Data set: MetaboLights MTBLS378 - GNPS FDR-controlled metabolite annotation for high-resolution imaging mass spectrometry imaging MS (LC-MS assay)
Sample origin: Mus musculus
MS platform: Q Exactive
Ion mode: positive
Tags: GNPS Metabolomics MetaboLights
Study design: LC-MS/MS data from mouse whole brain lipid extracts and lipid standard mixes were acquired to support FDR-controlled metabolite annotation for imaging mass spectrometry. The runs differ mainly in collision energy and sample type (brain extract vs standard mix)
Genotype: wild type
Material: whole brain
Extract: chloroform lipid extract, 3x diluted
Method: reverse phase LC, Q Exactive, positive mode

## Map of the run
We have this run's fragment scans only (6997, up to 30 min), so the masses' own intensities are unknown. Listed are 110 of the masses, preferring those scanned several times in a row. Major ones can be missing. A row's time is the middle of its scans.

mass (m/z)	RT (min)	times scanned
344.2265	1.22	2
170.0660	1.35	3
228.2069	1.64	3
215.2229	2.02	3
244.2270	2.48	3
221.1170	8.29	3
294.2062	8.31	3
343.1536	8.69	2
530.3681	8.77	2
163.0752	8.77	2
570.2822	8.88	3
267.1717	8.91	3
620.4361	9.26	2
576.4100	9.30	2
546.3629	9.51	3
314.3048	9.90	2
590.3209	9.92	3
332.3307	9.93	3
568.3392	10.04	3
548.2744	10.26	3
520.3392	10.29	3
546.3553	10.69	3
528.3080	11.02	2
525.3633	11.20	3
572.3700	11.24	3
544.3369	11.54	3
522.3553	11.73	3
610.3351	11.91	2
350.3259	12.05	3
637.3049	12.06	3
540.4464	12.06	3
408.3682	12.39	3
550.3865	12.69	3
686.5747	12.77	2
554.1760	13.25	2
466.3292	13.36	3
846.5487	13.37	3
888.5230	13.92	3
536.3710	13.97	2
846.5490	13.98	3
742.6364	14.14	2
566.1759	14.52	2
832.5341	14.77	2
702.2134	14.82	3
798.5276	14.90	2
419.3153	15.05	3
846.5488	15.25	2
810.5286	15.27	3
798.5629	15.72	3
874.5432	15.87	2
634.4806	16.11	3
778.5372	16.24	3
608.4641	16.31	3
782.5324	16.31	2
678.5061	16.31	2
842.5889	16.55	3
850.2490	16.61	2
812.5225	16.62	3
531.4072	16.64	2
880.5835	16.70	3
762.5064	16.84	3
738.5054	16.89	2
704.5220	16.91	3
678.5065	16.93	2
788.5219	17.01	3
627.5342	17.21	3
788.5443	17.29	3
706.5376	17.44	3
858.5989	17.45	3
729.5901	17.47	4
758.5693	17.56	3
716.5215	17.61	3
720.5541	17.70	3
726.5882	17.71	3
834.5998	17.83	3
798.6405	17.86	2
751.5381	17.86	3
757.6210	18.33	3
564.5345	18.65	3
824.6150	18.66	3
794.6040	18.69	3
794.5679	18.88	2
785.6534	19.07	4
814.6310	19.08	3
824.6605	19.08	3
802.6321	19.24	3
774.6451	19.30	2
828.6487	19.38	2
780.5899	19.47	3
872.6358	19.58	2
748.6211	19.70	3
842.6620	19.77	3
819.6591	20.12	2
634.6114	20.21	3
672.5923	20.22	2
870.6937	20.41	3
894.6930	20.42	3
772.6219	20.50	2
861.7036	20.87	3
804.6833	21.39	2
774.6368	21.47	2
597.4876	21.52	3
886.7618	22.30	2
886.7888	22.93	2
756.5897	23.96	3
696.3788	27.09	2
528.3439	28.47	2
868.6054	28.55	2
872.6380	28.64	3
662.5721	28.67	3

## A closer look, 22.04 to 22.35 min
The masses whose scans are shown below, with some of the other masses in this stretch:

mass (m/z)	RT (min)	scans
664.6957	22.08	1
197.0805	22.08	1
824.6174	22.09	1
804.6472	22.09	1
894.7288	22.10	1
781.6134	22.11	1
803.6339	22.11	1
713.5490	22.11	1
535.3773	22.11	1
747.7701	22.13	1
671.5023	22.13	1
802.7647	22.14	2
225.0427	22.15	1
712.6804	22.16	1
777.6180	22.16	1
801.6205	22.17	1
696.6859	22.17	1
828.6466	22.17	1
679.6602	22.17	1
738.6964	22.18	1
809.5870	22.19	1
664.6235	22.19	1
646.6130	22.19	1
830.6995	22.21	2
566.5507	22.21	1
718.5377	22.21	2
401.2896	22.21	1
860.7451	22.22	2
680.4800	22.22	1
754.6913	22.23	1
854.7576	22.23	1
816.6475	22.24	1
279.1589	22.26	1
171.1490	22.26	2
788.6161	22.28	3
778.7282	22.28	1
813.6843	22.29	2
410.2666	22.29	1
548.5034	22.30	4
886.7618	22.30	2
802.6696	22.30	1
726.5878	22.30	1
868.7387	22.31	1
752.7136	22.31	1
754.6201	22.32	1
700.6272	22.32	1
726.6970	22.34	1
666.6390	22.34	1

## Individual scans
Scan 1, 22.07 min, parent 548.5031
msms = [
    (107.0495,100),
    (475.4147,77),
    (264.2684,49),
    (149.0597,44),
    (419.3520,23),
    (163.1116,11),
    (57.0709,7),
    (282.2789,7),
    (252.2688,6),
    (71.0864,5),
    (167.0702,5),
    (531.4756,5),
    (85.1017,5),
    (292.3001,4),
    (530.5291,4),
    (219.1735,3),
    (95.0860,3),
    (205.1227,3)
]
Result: Assigned ions: 475.4147 C31H55O3+, 107.0495 C7H7O+. Cer 18:1;O2/17:2, C35H65NO3, [M+H]+; ceramide by its class-specific fragments. Double-bond positions are not determined.

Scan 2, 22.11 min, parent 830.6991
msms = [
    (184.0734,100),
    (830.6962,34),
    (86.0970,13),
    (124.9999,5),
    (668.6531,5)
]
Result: Assigned product ions: 124.9999 C2H6O4P+, 86.0970 C5H12N+. ether phosphatidylcholine; PC O-40:1; C48H96NO7P; [M+H]+. Sum composition; the individual chains are not resolved.

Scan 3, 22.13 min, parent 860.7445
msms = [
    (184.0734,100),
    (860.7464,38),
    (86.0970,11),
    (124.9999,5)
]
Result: Fragments: 124.9999 C2H6O4P+, 86.0970 C5H12N+. [M+H]+ of PC O-42:0, C50H102NO7P (rule-based lipid annotation).

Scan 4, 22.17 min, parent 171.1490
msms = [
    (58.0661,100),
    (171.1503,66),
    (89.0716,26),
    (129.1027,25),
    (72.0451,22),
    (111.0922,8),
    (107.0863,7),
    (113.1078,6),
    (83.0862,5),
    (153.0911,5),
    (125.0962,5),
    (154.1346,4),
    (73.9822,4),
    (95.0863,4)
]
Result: Fragment formulas: 89.0716 C3H9N2O+, 58.0661 C3H8N+. Ion formula C9H19N2O+; adduct and structure open. Confidence 1.00.
Possible structures for C9H18N2O [M+H]+ (probability):
3-Cyclohexyl-1,1-dimethylurea, CN(C)C(=O)NC1CCCCC1: 11%
none of these: 89%

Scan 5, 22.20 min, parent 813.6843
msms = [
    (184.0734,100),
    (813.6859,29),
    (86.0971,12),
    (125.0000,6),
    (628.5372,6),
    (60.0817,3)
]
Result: Fragments: 125.0000 C2H6O4P+, 86.0971 C5H12N+. [M+H]+ of SM 42:2;O2, C47H93N2O6P (rule-based lipid annotation). Only the total of carbons and double bonds is known.

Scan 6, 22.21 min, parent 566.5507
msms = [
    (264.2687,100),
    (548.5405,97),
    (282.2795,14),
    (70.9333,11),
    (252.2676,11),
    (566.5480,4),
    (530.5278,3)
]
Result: Assigned product ions: 548.5405 C36H70NO2+, 282.2795 C18H36NO+, 264.2687 C18H34N+. The fragments point to ceramide: Cer 18:1;O2/18:0, C36H71NO3, [M+H]+.

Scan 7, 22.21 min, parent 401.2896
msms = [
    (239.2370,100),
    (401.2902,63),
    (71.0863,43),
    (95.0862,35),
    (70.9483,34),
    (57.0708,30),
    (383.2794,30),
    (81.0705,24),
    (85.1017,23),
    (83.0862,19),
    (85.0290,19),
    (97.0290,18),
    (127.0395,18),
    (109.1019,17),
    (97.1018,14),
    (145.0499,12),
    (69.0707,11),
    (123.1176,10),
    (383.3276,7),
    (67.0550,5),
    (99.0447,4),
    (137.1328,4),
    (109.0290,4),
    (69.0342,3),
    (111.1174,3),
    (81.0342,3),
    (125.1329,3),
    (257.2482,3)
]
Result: Fragment formulas: 239.2370 C16H31O+, 95.0862 C7H11+, 71.0863 C5H11+, 57.0708 C4H9+. Ion formula C22H41O6+; adduct and structure open. Confidence 1.00.

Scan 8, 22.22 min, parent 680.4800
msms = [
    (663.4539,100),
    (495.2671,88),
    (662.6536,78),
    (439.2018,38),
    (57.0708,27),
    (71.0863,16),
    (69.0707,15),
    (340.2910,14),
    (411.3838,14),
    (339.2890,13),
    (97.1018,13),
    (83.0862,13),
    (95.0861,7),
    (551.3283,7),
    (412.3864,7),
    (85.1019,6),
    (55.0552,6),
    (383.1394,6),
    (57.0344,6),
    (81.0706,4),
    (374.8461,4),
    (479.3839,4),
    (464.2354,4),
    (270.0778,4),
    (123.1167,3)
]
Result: Peaks explained: 663.4539 C42H64O4P+, 495.2671 C30H40O4P+, 57.0708 C4H9+. Ion formula probably C42H67NO4P+. Confidence 0.59. Likely class: Organic phosphoric acids and derivatives.
Possible structures for C42H63O4P [M+NH4]+ (probability):
Tris(2,4-di-tert-butylphenyl)phosphate, CC(C)(C)c1ccc(OP(=O)(Oc2ccc(C(C)(C)C)cc2C(C)(C)C)Oc2ccc(C(C)(C)C)cc2C(C)(C)C)c(C(C)(C)C)c1: 43%
none of these: 57%

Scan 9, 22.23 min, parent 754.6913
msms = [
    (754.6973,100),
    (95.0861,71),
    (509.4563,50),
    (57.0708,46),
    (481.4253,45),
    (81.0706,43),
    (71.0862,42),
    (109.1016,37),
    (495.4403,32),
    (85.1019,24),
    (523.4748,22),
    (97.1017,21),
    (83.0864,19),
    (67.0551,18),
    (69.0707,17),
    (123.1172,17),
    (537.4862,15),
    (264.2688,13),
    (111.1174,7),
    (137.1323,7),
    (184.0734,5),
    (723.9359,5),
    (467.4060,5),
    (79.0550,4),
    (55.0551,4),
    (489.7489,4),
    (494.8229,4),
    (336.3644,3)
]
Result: Assigned ions: 509.4563 C32H61O4+, 481.4253 C30H57O4+, 95.0861 C7H11+, 81.0706 C6H9+, 71.0862 C5H11+, 57.0708 C4H9+. [M+NH4]+ of TG 43:0, C46H88O6 (rule-based lipid annotation).

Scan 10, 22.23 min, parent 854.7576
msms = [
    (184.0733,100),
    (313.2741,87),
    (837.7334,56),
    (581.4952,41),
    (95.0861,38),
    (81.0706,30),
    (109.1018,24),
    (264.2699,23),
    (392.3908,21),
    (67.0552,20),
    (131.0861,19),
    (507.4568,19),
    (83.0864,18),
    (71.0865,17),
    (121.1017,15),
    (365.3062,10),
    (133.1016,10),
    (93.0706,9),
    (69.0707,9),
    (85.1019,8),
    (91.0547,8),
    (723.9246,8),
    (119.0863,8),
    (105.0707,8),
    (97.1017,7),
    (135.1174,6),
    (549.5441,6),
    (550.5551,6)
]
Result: Mass differences fit NH3 to 837.7334. Small ions: 131.0861 C10H11+, 109.1018 C8H13+, 95.0861 C7H11+, 83.0864 C6H11+, 81.0706 C6H9+. Formula: undetermined. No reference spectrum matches.

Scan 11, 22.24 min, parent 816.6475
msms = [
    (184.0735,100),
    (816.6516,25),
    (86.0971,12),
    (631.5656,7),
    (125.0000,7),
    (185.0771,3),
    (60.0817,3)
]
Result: Assigned product ions: 125.0000 C2H6O4P+, 86.0971 C5H12N+. phosphatidylcholine; PC 38:1; C46H90NO8P; [M+H]+. Only the total of carbons and double bonds is known.

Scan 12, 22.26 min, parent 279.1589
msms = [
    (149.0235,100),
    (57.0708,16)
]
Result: Fragment formulas: 149.0235 C8H5O3+, 57.0708 C4H9+. C16H23O4+; most likely C16H22O4 as [M+H]+. No structure assigned. Confidence 1.00.

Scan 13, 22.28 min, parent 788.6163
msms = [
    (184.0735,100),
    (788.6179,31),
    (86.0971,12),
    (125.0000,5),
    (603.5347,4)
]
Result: Assigned product ions: 603.5347 C39H71O4+, 125.0000 C2H6O4P+, 86.0971 C5H12N+. phosphatidylcholine; PC 36:1; C44H86NO8P; [M+H]+.

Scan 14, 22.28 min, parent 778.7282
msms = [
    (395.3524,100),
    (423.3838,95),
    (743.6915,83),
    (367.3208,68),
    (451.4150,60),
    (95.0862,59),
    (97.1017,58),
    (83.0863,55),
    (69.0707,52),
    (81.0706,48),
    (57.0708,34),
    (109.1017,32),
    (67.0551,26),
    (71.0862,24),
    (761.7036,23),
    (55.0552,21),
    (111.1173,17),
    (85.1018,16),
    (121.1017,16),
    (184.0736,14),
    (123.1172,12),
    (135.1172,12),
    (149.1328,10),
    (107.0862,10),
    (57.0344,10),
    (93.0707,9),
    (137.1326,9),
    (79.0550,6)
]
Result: Assigned product ions: 423.3838 C27H51O3+, 395.3524 C25H47O3+. C49H96NO5+; most likely C49H92O5 as [M+NH4]+. No structure assigned. Confidence 0.97.

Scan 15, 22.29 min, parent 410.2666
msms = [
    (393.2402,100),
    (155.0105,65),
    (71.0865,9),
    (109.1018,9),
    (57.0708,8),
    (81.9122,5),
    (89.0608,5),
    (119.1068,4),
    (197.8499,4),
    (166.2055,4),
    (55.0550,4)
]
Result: Peaks explained: 393.2402 C19H38O6P+, 155.0105 C3H8O5P+, 71.0865 C5H11+. Ion formula probably C19H41NO6P+. Confidence 0.62.
Possible structures for C19H37O6P [M+NH4]+ (probability):
CPA(16:0/0:0), CCCCCCCCCCCCCCCC(=O)OCC1COP(=O)(O)O1: 20%
none of these: 80%

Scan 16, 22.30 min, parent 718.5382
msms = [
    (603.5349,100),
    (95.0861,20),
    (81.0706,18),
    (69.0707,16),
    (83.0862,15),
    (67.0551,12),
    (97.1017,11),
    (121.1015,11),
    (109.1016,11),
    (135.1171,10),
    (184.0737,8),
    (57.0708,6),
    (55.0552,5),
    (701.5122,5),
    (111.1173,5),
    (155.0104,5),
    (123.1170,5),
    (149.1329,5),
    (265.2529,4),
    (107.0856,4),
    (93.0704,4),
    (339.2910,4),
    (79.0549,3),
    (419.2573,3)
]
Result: Assigned product ions: 97.1017 C7H13+, 95.0861 C7H11+, 83.0862 C6H11+, 81.0706 C6H9+, 69.0707 C5H9+, 67.0551 C5H7+. Ion formula C39H77NO8P+; adduct and structure open. Confidence 0.99.

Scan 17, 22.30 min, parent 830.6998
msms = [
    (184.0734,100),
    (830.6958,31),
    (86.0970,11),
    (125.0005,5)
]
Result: Fragments: 125.0005 C2H6O4P+, 86.0970 C5H12N+. ether phosphatidylcholine; PC O-40:1; C48H96NO7P; [M+H]+. Sum composition; the individual chains are not resolved.

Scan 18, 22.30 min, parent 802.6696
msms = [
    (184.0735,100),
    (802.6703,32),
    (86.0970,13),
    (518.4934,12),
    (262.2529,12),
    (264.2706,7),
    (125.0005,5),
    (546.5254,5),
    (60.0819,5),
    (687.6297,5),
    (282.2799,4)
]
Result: Peaks explained: 518.4934 C34H64NO2+, 262.2529 C18H32N+, 86.0970 C5H12N+. Level 3: PC O-38:1 | C46H92NO7P | [M+H]+.

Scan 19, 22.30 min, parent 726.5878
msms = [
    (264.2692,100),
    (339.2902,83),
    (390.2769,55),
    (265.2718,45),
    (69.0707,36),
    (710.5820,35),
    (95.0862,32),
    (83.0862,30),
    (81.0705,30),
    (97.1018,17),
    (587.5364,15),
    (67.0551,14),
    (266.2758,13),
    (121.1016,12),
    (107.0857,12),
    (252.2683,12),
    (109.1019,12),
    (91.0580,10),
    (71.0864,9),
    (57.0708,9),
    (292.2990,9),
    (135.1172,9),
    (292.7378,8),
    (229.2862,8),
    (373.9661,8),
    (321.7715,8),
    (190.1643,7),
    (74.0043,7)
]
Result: Fragments: 339.2902 C21H39O3+, 264.2692 C18H34N+, 95.0862 C7H11+, 69.0707 C5H9+. Level 3: HexCer 18:1;O2/18:1 | C42H79NO8 | [M+H]+. Double-bond positions are not determined.

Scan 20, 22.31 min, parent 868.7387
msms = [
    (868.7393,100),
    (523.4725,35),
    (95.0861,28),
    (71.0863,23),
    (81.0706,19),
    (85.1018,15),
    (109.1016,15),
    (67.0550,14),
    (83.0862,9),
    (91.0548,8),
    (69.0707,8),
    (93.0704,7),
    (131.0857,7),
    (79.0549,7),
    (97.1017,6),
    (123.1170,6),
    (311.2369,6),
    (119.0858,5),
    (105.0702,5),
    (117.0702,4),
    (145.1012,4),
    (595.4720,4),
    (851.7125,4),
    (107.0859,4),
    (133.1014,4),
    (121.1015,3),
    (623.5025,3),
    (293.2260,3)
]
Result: Fragment formulas: 523.4725 C33H63O4+, 109.1016 C8H13+, 95.0861 C7H11+, 85.1018 C6H13+, 81.0706 C6H9+, 71.0863 C5H11+. Lipid: TG 52:6 (C55H94O6, [M+NH4]+). Only the total of carbons and double bonds is known.

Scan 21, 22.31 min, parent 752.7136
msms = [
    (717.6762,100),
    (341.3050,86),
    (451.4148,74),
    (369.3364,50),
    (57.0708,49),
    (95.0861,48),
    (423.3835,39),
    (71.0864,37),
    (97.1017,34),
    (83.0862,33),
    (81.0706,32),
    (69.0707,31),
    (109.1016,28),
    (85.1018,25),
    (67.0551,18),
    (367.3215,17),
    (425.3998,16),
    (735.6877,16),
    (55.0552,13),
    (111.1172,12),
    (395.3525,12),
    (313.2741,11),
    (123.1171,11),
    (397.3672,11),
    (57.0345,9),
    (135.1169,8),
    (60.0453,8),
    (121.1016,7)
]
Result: Assigned ions: 717.6762 C47H89O4+, 451.4148 C29H55O3+, 341.3050 C21H41O3+. diacylglycerol; DG 44:1; C47H90O5; [M+NH4]+. Sum composition; the individual chains are not resolved.

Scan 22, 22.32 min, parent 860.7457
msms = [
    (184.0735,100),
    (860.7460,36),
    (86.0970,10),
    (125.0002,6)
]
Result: Assigned ions: 125.0002 C2H6O4P+, 86.0970 C5H12N+. Level 3: PC O-42:0 | C50H102NO7P | [M+H]+. Only the total of carbons and double bonds is known.

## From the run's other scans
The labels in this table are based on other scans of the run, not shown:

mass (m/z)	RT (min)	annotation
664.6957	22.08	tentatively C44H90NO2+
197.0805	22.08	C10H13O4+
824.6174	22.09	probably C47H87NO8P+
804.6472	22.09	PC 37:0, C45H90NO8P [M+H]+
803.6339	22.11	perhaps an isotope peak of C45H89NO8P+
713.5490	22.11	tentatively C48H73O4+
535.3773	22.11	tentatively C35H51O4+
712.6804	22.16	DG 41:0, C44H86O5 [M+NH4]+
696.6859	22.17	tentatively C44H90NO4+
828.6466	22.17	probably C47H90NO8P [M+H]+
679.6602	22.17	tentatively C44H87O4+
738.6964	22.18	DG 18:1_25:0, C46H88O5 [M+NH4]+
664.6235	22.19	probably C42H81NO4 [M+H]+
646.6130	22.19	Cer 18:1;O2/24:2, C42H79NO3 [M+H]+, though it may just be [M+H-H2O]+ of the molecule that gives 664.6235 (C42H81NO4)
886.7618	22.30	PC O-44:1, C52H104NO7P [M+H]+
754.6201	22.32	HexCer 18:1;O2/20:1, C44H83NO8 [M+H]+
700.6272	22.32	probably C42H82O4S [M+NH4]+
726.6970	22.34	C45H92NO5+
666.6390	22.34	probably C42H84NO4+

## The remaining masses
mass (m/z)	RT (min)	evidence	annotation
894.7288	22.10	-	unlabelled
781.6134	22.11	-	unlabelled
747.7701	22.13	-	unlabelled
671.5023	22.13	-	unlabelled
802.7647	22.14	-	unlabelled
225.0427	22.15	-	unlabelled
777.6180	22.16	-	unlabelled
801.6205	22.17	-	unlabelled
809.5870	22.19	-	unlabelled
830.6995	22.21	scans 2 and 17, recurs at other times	PC O-40:1, C48H96NO7P [M+H]+ (perhaps background, or a peak's tail)
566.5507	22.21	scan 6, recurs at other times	Cer 18:1;O2/18:0, C36H71NO3 [M+H]+ (perhaps background, or a peak's tail)
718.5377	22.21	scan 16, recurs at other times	C39H77NO8P+ (perhaps background, or a peak's tail)
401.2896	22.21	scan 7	C22H41O6+
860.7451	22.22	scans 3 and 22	PC O-42:0, C50H102NO7P [M+H]+
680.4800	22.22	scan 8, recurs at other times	tentatively C42H67NO4P+ (perhaps background, or a peak's tail)
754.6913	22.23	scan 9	TG 43:0, C46H88O6 [M+NH4]+
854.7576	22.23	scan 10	unlabelled
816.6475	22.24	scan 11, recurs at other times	PC 38:1, C46H90NO8P [M+H]+ (perhaps background, or a peak's tail)
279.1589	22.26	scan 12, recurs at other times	probably C16H22O4 [M+H]+ (perhaps background, or a peak's tail)
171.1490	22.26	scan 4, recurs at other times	C9H19N2O+ (perhaps background, or a peak's tail)
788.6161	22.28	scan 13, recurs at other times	PC 36:1, C44H86NO8P [M+H]+ (perhaps background, or a peak's tail)
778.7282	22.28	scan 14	probably C49H92O5 [M+NH4]+
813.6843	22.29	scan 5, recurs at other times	SM 42:2;O2, C47H93N2O6P [M+H]+ (perhaps background, or a peak's tail)
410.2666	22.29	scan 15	tentatively C19H41NO6P+
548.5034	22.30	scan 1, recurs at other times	Cer 18:1;O2/17:2, C35H65NO3 [M+H]+ (perhaps background, or a peak's tail)
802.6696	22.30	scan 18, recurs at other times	PC O-38:1, C46H92NO7P [M+H]+ (perhaps background, or a peak's tail)
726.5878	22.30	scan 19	HexCer 18:1;O2/18:1, C42H79NO8 [M+H]+
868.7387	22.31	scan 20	TG 52:6, C55H94O6 [M+NH4]+
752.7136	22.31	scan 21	DG 44:1, C47H90O5 [M+NH4]+